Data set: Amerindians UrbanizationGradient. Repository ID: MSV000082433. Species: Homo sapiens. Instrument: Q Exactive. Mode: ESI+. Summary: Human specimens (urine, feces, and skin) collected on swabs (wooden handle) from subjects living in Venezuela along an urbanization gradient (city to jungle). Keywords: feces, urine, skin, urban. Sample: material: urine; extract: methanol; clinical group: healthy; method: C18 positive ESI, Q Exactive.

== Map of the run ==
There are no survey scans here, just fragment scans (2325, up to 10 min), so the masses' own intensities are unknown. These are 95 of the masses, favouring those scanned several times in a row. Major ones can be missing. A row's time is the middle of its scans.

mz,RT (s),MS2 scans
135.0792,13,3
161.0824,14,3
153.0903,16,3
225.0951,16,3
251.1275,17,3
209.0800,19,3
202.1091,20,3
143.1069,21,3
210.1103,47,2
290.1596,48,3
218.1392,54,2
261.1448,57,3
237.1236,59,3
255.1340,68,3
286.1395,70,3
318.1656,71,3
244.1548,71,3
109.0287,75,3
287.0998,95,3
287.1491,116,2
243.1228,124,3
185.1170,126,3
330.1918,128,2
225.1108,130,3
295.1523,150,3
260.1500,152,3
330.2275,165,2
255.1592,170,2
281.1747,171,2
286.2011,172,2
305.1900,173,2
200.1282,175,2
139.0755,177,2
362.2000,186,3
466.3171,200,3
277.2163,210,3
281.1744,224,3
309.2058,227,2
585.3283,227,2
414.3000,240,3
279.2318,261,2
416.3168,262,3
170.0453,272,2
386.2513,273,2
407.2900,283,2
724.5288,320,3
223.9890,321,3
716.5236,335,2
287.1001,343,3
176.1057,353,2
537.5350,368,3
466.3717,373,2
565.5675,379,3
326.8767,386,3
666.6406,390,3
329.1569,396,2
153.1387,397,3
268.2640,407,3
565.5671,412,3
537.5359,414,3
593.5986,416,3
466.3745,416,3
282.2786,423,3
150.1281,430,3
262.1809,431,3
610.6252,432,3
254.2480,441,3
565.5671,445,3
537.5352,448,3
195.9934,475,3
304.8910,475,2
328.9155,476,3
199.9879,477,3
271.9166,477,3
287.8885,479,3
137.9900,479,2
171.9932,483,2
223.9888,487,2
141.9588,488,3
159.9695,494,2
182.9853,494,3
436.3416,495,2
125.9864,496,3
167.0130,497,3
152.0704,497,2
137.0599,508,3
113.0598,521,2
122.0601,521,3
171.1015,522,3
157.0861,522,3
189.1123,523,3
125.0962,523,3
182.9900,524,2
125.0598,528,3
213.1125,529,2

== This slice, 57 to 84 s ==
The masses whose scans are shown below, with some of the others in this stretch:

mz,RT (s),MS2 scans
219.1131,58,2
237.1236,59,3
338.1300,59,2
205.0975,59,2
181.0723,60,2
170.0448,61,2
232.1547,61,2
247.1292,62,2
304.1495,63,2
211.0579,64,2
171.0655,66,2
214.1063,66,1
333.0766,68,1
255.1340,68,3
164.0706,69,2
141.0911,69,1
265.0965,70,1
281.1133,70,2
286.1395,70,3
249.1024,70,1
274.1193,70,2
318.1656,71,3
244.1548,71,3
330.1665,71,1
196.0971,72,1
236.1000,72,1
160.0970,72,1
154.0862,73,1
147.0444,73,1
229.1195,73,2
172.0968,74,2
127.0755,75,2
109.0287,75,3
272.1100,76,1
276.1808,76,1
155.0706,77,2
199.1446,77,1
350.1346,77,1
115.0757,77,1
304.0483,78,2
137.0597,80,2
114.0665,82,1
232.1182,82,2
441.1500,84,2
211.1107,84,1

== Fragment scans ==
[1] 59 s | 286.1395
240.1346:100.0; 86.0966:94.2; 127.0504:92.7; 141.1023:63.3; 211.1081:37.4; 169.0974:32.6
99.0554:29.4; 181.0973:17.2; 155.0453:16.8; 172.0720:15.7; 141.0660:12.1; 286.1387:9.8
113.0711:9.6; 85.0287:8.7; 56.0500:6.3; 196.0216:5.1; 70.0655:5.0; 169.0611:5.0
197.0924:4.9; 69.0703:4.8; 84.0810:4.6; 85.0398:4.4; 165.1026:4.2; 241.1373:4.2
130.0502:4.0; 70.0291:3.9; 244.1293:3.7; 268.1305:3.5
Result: Tentative composition C12H20N3O5+.
Peak formulas, by exact mass:
- 286.1387: C12H20N3O5+ (precursor)
- 240.1346: C11H18N3O3+ (CH2O2 lost)
- 211.1081: C10H15N2O3+ (C2H5NO2 lost)
- 197.0924: C9H13N2O3+ (C3H7NO2 lost)
- 181.0973: C9H13N2O2+
- 172.0720: C6H10N3O3+
- 169.0974: C8H13N2O2+
- 169.0611: C7H9N2O3+
- 165.1026: C9H13N2O+
- 155.0453: C6H7N2O3+
- 141.1023: C7H13N2O+
- 141.0660: C6H9N2O2+
- 127.0504: C5H7N2O2+
- 113.0711: C5H9N2O+
- 99.0554: C4H7N2O+
- 86.0966: C5H12N+
- 85.0398: C3H5N2O+
- 85.0287: C4H5O2+
- 84.0810: C5H10N+
- 70.0655: C4H8N+
- 69.0703: C5H9+
- 56.0500: C3H6N+

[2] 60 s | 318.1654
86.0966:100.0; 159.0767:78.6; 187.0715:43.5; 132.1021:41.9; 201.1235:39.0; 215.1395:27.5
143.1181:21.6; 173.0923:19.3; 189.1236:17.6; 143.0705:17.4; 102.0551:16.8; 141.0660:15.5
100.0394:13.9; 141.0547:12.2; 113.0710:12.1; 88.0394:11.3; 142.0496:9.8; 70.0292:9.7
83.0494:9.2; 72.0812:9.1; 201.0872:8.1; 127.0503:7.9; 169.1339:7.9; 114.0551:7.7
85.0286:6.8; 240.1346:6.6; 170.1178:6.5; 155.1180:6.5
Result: Ion C13H24N3O6+, likely [M+H]+ of C13H23N3O6; structure open.
Peak formulas, by exact mass:
- 240.1346: C11H18N3O3+ (C2H6O3 lost)
- 215.1395: C10H19N2O3+
- 201.1235: C9H17N2O3+
- 201.0872: C8H13N2O4+
- 189.1236: C8H17N2O3+
- 187.0715: C7H11N2O4+
- 173.0923: C7H13N2O3+
- 170.1178: C9H16NO2+
- 169.1339: C9H17N2O+
- 159.0767: C6H11N2O3+
- 155.1180: C8H15N2O+
- 143.1181: C7H15N2O+
- 143.0705: C7H11O3+
- 142.0496: C6H8NO3+
- 141.0660: C6H9N2O2+
- 141.0547: C7H9O3+
- 132.1021: C6H14NO2+
- 127.0503: C5H7N2O2+
- 114.0551: C5H8NO2+
- 113.0710: C5H9N2O+
- 102.0551: C4H8NO2+
- 100.0394: C4H6NO2+
- 88.0394: C3H6NO2+
- 86.0966: C5H12N+
- 85.0286: C4H5O2+
- 83.0494: C5H7O+
- 72.0812: C4H10N+
- 70.0292: C3H4NO+

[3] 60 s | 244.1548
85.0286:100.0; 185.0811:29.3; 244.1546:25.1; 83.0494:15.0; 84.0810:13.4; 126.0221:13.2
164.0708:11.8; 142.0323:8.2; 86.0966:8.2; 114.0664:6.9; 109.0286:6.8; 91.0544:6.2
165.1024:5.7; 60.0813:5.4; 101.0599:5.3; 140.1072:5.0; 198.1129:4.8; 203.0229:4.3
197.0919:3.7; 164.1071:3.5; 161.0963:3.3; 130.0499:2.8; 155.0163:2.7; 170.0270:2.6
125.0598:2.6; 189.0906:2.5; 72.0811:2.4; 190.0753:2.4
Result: acylcarnitine; CAR 5:1; C12H21NO4; [M+H]+.
Peak formulas, by exact mass:
- 244.1546: C12H22NO4+ (precursor)
- 198.1129: C10H16NO3+ (C2H6O lost)
- 185.0811: C9H13O4+ (C3H9N lost)
- 164.0708: C9H10NO2+
- 140.1072: C8H14NO+
- 109.0286: C6H5O2+
- 101.0599: C5H9O2+
- 91.0544: C7H7+
- 86.0966: C5H12N+
- 85.0286: C4H5O2+
- 84.0810: C5H10N+
- 83.0494: C5H7O+
- 60.0813: C3H10N+

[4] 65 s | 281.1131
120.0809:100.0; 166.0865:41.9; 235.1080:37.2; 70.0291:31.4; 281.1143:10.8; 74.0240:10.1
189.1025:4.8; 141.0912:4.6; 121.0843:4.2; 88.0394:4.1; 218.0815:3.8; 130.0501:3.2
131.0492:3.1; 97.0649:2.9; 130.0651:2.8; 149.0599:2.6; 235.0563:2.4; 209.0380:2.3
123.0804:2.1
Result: Tentatively beta-aspartyl-phenylalanine, NC(CC(=O)NC(Cc1ccccc1)C(=O)O)C(=O)O (C13H16N2O5, [M+H]+).
Peak formulas, by exact mass:
- 281.1143: C13H17N2O5+ (precursor)
- 235.1080: C12H15N2O3+ (CH2O2 lost)
- 189.1025: C11H13N2O+ (C2H4O4 lost)
- 166.0865: C9H12NO2+
- 141.0912: C8H13O2+
- 120.0809: C8H10N+
- 88.0394: C3H6NO2+
- 74.0240: C2H4NO2+
- 70.0291: C3H4NO+
Chance of each structure for C13H16N2O5 [M+H]+:
- beta-aspartyl-phenylalanine, NC(CC(=O)NC(Cc1ccccc1)C(=O)O)C(=O)O: 0.62
- Asp-Phe, NC(CC(=O)O)C(=O)NC(Cc1ccccc1)C(=O)O: 0.05
- not listed: 0.33

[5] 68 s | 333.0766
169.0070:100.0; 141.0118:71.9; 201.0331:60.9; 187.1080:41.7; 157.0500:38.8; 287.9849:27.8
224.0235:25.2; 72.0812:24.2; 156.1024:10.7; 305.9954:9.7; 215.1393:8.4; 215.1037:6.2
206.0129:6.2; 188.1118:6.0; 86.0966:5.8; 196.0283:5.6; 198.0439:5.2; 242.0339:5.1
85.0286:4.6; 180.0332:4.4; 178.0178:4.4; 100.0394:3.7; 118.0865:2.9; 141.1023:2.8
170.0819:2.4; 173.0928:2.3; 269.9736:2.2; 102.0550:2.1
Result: Likely COC(=O)Cc1cn(C2OC(CO)C(O)C2O)c(=S)[nH]c1=O (C12H16N2O7S, [M+H]+). Likely class: Pyrimidine nucleosides.
Peak formulas, by exact mass:
- 242.0339: C6H12NO7S+ (C6H5N lost)
- 224.0235: C6H10NO6S+
- 215.1037: C9H15N2O4+
- 206.0129: C6H8NO5S+
- 201.0331: C7H9N2O3S+ (piece *n1cc(CC(=O)OC)c(=O)[nH]c1=S)
- 198.0439: C5H12NO5S+
- 196.0283: C5H10NO5S+
- 187.1080: C8H15N2O3+
- 180.0332: C5H10NO4S+
- 178.0178: C5H8NO4S+
- 169.0070: C6H5N2O2S+
- 157.0500: C7H9O4+
- 156.1024: C8H14NO2+
- 141.0118: C5H5N2OS+
- 86.0966: C5H12N+
- 85.0286: C4H5O2+
- 72.0812: C4H10N+
Chance of each structure:
- COC(=O)Cc1cn(C2OC(CO)C(O)C2O)c(=S)[nH]c1=O as [M+H]+: 0.71
- COC(=O)CSc1[nH]c(=O)cc[n+]1C1OC(CO)C(O)C1O as [M+H]+: 0.04
- not listed: 0.25

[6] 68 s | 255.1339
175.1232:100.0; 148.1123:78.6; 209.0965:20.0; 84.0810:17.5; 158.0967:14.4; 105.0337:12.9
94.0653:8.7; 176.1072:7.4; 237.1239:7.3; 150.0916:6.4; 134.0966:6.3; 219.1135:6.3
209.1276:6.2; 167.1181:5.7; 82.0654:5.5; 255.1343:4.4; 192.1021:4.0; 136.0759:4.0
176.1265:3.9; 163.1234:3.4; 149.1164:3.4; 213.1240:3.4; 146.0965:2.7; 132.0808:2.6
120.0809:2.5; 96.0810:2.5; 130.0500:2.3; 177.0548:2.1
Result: Tentatively pyrraline, NC(CCCCn1c(C=O)ccc1CO)C(=O)O (C12H18N2O4, [M+H]+). Likely class: Carboxylic acids and derivatives.
Peak formulas, by exact mass:
- 255.1343: C12H19N2O4+ (precursor)
- 237.1239: C12H17N2O3+ (H2O lost)
- 219.1135: C12H15N2O2+ (2 H2O lost)
- 192.1021: C11H14NO2+ (CH5NO2 lost)
- 176.1072: C11H14NO+ (CH5NO3 lost)
- 175.1232: C11H15N2+ (CH4O4 lost)
- 167.1181: C9H15N2O+ (C3H4O3 lost)
- 158.0967: C11H12N+
- 150.0916: C9H12NO+
- 148.1123: C10H14N+
- 134.0966: C9H12N+
- 105.0337: C7H5O+
- 94.0653: C6H8N+
- 84.0810: C5H10N+
- 82.0654: C5H8N+
Chance of each structure for C12H18N2O4 [M+H]+:
- pyrraline, NC(CCCCn1c(C=O)ccc1CO)C(=O)O: 0.68
- NC(CCCCc1cc(CO)[nH]c1C=O)C(=O)O: 0.04
- not listed: 0.28

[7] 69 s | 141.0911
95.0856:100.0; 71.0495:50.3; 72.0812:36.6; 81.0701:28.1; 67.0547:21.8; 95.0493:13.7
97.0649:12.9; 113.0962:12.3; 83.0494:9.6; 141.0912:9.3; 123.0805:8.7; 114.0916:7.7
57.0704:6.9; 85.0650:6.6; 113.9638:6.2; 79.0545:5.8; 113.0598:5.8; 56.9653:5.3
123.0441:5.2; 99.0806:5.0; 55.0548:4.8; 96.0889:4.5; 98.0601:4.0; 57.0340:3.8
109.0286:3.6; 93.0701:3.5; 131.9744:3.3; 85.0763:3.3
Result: Ion formula C8H13O2+; adduct and structure open.
Peak formulas, by exact mass:
- 141.0912: C8H13O2+ (precursor)
- 123.0805: C8H11O+ (H2O lost)
- 113.0962: C7H13O+ (CO lost)
- 113.0598: C6H9O2+ (C2H4 lost)
- 99.0806: C6H11O+ (C2H2O lost)
- 97.0649: C6H9O+ (C2H4O lost)
- 95.0856: C7H11+ (CH2O2 lost)
- 95.0493: C6H7O+ (C2H6O lost)
- 85.0650: C5H9O+ (C3H4O lost)
- 83.0494: C5H7O+ (C3H6O lost)
- 81.0701: C6H9+ (C2H4O2 lost)
- 79.0545: C6H7+ (C2H6O2 lost)
- 71.0495: C4H7O+ (C4H6O lost)
- 67.0547: C5H7+ (C3H6O2 lost)
- 57.0704: C4H9+ (C4H4O2 lost)
- 55.0548: C4H7+ (C4H6O2 lost)

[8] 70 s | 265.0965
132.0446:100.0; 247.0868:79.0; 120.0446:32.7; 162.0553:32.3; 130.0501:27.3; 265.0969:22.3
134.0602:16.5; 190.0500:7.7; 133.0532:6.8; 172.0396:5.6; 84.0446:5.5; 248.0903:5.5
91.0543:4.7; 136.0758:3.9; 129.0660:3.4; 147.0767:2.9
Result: Ion C16H13N2O2+, likely [M+H]+ of C16H12N2O2; structure open.
Peak formulas, by exact mass:
- 265.0969: C16H13N2O2+ (precursor)
- 247.0868: C16H11N2O+ (H2O lost)
- 172.0396: C10H6NO2+ (C6H7N lost)
- 162.0553: C9H8NO2+
- 134.0602: C8H8NO+
- 132.0446: C8H6NO+
- 120.0446: C7H6NO+
- 91.0543: C7H7+
- 84.0446: C4H6NO+
Chance of each structure for C16H12N2O2 [M+H]+:
- 2-(3-oxo-1,2-dihydroindol-2-yl)-1,2-dihydroindol-3-one, O=C1c2ccccc2NC1C1Nc2ccccc2C1=O: 0.11
- 1-(3-oxo-1,2-dihydroindol-2-yl)-2H-indol-3-one, O=C1CN(C2Nc3ccccc3C2=O)c2ccccc21: 0.03
- not listed: 0.86

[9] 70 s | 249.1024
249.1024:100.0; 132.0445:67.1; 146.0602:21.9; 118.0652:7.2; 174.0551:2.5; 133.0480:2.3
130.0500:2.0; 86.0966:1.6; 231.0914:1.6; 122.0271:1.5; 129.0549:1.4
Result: Ion C16H13N2O+, likely [M+H]+ of C16H12N2O; structure open. Likely class: Indoles and derivatives.
Peak formulas, by exact mass:
- 249.1024: C16H13N2O+ (precursor)
- 146.0602: C9H8NO+
- 132.0445: C8H6NO+
- 118.0652: C8H8N+
Chance of each structure for C16H12N2O [M+H]+:
- 2-(1H-indol-3-yl)-1,2-dihydroindol-3-one, O=C1c2ccccc2NC1c1c[nH]c2ccccc12: 0.33
- 3-(1H-indol-3-yl)-1,3-dihydroindol-2-one, OC1=Nc2ccccc2C1c1c[nH]c2ccccc12 (in silico): 0.04
- 2-(1H-indol-3-ylmethylideneamino)benzaldehyde, O=Cc1ccccc1N=Cc1c[nH]c2ccccc12: 0.04
- not listed: 0.59

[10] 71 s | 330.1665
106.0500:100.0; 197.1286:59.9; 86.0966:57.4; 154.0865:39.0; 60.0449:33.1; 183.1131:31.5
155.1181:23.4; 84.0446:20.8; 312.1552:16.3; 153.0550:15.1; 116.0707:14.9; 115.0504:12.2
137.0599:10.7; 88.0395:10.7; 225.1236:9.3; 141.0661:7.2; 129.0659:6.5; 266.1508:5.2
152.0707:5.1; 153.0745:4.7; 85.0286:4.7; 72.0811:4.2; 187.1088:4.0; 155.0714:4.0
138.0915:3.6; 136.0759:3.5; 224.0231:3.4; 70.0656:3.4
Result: Ion formula C14H24N3O6+; adduct and structure open.
Peak formulas, by exact mass:
- 312.1552: C14H22N3O5+ (H2O lost)
- 266.1508: C13H20N3O3+ (CH2O2 + H2O lost)
- 225.1236: C11H17N2O3+
- 197.1286: C10H17N2O2+
- 187.1088: C8H15N2O3+
- 183.1131: C9H15N2O2+
- 155.1181: C8H15N2O+
- 154.0865: C8H12NO2+
- 153.0550: C8H9O3+
- 152.0707: C8H10NO2+
- 141.0661: C6H9N2O2+
- 137.0599: C8H9O2+
- 129.0659: C5H9N2O2+
- 116.0707: C5H10NO2+
- 115.0504: C4H7N2O2+
- 106.0500: C3H8NO3+
- 88.0395: C3H6NO2+
- 86.0966: C5H12N+
- 85.0286: C4H5O2+
- 84.0446: C4H6NO+
- 72.0811: C4H10N+
- 60.0449: C2H6NO+

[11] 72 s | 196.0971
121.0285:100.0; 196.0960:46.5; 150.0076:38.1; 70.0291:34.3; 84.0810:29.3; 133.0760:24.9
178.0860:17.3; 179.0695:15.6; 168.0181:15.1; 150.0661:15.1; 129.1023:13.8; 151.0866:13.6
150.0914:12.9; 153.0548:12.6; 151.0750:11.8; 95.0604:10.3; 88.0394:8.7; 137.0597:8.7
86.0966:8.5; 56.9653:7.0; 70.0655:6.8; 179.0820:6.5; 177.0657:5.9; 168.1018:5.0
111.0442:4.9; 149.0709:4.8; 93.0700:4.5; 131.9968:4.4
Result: Ion C10H14NO3+, likely [M+H]+ of C10H13NO3; structure open.
Peak formulas, by exact mass:
- 196.0960: C10H14NO3+ (precursor)
- 179.0695: C10H11O3+ (NH3 lost)
- 178.0860: C10H12NO2+ (H2O lost)
- 168.1018: C9H14NO2+ (CO lost)
- 153.0548: C8H9O3+ (C2H5N lost)
- 151.0750: C9H11O2+ (CH3NO lost)
- 150.0914: C9H12NO+ (CH2O2 lost)
- 137.0597: C8H9O2+ (C2H5NO lost)
- 121.0285: C7H5O2+ (C3H9NO lost)
- 111.0442: C6H7O2+ (C4H7NO lost)
- 93.0700: C7H9+
- 88.0394: C3H6NO2+
- 84.0810: C5H10N+
- 70.0655: C4H8N+
- 70.0291: C3H4NO+

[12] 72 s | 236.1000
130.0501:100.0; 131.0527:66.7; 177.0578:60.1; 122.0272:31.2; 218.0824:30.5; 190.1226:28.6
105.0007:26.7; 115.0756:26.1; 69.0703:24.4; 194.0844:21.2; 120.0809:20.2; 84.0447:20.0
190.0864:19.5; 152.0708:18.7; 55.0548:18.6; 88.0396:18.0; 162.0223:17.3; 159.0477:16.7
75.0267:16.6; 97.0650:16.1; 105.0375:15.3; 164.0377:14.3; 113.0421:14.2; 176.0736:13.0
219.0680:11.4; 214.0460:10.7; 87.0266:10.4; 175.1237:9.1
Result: Low-mass fragments fit 130.0501 C5H8NO3+, 88.0396 C3H6NO2+, 84.0447 C4H6NO+, 69.0703 C5H9+, 55.0548 C4H7+. No confident formula. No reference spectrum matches.

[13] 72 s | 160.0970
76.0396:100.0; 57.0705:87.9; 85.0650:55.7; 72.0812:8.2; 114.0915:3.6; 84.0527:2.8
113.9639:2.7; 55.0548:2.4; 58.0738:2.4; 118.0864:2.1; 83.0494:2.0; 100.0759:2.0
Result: Ion C7H14NO3+, likely [M+H]+ of C7H13NO3; structure open. Likely class: Carboxylic acids and derivatives.
Peak formulas, by exact mass:
- 85.0650: C5H9O+ (C2H5NO2 lost)
- 76.0396: C2H6NO2+ (C5H8O lost)
- 72.0812: C4H10N+ (C3H4O3 lost)
- 57.0705: C4H9+
Chance of each structure for C7H13NO3 [M+H]+:
- Gly-C5:0, CCCCC(=O)NCC(=O)O: 0.18
- Isovalerylglycine, CC(C)CC(=O)NCC(=O)O: 0.08
- not listed: 0.74

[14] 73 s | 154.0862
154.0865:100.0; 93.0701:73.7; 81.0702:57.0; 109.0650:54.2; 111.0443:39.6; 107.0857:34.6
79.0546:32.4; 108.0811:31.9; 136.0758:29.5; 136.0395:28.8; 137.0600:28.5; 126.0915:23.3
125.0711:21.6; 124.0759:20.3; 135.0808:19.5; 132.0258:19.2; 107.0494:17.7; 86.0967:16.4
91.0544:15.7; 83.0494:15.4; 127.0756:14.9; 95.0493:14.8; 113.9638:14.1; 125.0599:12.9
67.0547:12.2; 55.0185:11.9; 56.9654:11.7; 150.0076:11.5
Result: Tentative composition C8H12NO2+.
Peak formulas, by exact mass:
- 154.0865: C8H12NO2+ (precursor)
- 137.0600: C8H9O2+ (NH3 lost)
- 136.0758: C8H10NO+ (H2O lost)
- 127.0756: C7H11O2+ (HCN lost)
- 126.0915: C7H12NO+ (CO lost)
- 125.0599: C7H9O2+ (CH3N lost)
- 124.0759: C7H10NO+ (CH2O lost)
- 111.0443: C6H7O2+ (C2H5N lost)
- 109.0650: C7H9O+ (CH3NO lost)
- 108.0811: C7H10N+ (CH2O2 lost)
- 107.0494: C7H7O+ (CH5NO lost)
- 95.0493: C6H7O+ (C2H5NO lost)
- 93.0701: C7H9+ (CH3NO2 lost)
- 91.0544: C7H7+ (CH5NO2 lost)
- 83.0494: C5H7O+ (C3H5NO lost)
- 81.0702: C6H9+ (C2H3NO2 lost)
- 79.0546: C6H7+ (C2H5NO2 lost)
- 67.0547: C5H7+ (C3H5NO2 lost)
- 55.0185: C3H3O+ (C5H9NO lost)

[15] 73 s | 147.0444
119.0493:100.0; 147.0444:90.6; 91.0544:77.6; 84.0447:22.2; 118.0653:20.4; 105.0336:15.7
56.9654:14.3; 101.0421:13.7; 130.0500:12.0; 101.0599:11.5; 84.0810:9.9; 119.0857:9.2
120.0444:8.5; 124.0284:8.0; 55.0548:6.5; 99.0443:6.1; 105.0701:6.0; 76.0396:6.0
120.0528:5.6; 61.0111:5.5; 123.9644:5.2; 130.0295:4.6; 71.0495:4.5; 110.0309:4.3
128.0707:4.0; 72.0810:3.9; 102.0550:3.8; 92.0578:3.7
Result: Ion formula C9H7O2+; adduct and structure open.
Peak formulas, by exact mass:
- 147.0444: C9H7O2+ (precursor)
- 119.0493: C8H7O+ (CO lost)
- 105.0336: C7H5O+ (C2H2O lost)
- 91.0544: C7H7+ (C2O2 lost)

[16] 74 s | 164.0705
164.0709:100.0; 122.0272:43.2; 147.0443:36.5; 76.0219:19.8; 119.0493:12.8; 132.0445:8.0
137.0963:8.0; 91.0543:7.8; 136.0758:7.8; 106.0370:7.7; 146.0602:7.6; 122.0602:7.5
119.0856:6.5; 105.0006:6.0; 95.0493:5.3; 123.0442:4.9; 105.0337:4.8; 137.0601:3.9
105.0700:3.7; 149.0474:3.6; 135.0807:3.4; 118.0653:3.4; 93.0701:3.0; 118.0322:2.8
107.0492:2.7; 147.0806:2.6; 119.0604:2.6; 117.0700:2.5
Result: Ion formula C9H10NO2+; adduct and structure open.
Peak formulas, by exact mass:
- 164.0709: C9H10NO2+ (precursor)
- 147.0443: C9H7O2+ (NH3 lost)
- 146.0602: C9H8NO+ (H2O lost)
- 137.0601: C8H9O2+ (HCN lost)
- 136.0758: C8H10NO+ (CO lost)
- 132.0445: C8H6NO+ (CH4O lost)
- 123.0442: C7H7O2+ (C2H3N lost)
- 122.0602: C7H8NO+ (C2H2O lost)
- 119.0493: C8H7O+ (CH3NO lost)
- 118.0653: C8H8N+ (CH2O2 lost)
- 107.0492: C7H7O+ (C2H3NO lost)
- 105.0700: C8H9+ (CHNO2 lost)
- 105.0337: C7H5O+ (C2H5NO lost)
- 95.0493: C6H7O+ (C3H3NO lost)
- 93.0701: C7H9+ (C2HNO2 lost)
- 91.0543: C7H7+ (C2H3NO2 lost)

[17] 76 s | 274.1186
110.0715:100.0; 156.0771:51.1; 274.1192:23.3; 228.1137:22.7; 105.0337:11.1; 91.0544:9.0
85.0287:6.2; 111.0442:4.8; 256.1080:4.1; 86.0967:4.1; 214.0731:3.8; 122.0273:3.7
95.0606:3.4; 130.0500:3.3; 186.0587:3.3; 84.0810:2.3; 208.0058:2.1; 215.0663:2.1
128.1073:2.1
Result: C14H15N3O3, [M+H]+: O=C(Cc1ccccc1)NC(Cc1cnc[nH]1)C(=O)O or an isomer (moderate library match).
Peak formulas, by exact mass:
- 274.1192: C14H16N3O3+ (precursor)
- 256.1080: C14H14N3O2+ (H2O lost)
- 228.1137: C13H14N3O+ (CH2O2 lost)
- 156.0771: C6H10N3O2+
- 110.0715: C5H8N3+
- 95.0606: C5H7N2+
- 91.0544: C7H7+

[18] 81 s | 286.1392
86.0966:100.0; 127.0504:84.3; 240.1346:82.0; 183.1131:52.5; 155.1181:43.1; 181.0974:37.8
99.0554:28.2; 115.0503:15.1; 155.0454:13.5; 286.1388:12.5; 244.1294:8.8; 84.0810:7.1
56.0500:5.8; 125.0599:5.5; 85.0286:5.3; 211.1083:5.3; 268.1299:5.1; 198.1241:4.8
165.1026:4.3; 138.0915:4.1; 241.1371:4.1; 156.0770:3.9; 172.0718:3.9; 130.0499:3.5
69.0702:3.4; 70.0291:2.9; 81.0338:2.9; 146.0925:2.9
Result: Ion formula C12H20N3O5+; adduct and structure open. Likely class: Carboxylic acids and derivatives.
Peak formulas, by exact mass:
- 286.1388: C12H20N3O5+ (precursor)
- 268.1299: C12H18N3O4+ (H2O lost)
- 244.1294: C10H18N3O4+ (C2H2O lost)
- 240.1346: C11H18N3O3+ (CH2O2 lost)
- 211.1083: C10H15N2O3+ (C2H5NO2 lost)
- 198.1241: C9H16N3O2+ (C3H4O3 lost)
- 183.1131: C9H15N2O2+
- 181.0974: C9H13N2O2+
- 165.1026: C9H13N2O+
- 155.1181: C8H15N2O+
- 155.0454: C6H7N2O3+
- 138.0915: C8H12NO+
- 127.0504: C5H7N2O2+
- 125.0599: C7H9O2+
- 115.0503: C4H7N2O2+
- 99.0554: C4H7N2O+
- 86.0966: C5H12N+
- 85.0286: C4H5O2+
- 84.0810: C5H10N+
- 56.0500: C3H6N+

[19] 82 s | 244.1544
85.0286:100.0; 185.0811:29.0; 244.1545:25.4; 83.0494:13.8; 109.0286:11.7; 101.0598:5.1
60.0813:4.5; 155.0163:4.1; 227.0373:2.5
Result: Ion formula C12H22NO4+; adduct and structure open. Likely class: Fatty Acyls.
Peak formulas, by exact mass:
- 244.1545: C12H22NO4+ (precursor)
- 185.0811: C9H13O4+ (C3H9N lost)
- 109.0286: C6H5O2+
- 101.0598: C5H9O2+
- 85.0286: C4H5O2+
- 83.0494: C5H7O+
- 60.0813: C3H10N+

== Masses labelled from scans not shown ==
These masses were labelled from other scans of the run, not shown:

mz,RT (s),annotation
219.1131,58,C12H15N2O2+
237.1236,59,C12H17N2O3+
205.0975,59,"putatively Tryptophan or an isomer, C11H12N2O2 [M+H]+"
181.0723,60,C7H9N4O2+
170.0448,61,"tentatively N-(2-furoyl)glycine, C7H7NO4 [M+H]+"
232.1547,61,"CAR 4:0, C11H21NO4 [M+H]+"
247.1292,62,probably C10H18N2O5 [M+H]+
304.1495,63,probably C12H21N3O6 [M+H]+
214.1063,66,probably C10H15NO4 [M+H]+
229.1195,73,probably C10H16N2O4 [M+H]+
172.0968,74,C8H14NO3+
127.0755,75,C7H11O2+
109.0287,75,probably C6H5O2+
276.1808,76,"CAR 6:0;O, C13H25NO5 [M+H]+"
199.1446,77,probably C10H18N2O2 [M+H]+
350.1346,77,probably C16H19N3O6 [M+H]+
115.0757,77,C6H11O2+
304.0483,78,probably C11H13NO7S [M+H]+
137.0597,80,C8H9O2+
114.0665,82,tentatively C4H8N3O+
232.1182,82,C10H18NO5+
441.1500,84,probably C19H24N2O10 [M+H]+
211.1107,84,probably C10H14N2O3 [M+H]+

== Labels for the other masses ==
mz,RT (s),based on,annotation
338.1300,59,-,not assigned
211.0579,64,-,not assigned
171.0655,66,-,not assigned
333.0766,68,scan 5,"likely COC(=O)Cc1cn(C2OC(CO)C(O)C2O)c(=S)[nH]c1=O, C12H16N2O7S [M+H]+"
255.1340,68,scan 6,"tentatively pyrraline, C12H18N2O4 [M+H]+"
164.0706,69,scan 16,C9H10NO2+
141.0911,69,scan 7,C8H13O2+
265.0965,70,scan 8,probably C16H12N2O2 [M+H]+
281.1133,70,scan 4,"tentatively beta-aspartyl-phenylalanine, C13H16N2O5 [M+H]+"
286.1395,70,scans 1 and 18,tentatively C12H20N3O5+
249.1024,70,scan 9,probably C16H12N2O [M+H]+
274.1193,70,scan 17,"tentatively O=C(Cc1ccccc1)NC(Cc1cnc[nH]1)C(=O)O or an isomer, C14H15N3O3 [M+H]+"
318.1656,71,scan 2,probably C13H23N3O6 [M+H]+
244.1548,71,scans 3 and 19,"CAR 5:1, C12H21NO4 [M+H]+"
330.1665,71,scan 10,C14H24N3O6+
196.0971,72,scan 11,probably C10H13NO3 [M+H]+
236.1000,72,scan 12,not assigned
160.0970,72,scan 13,probably C7H13NO3 [M+H]+
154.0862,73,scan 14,tentatively C8H12NO2+
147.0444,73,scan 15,C9H7O2+
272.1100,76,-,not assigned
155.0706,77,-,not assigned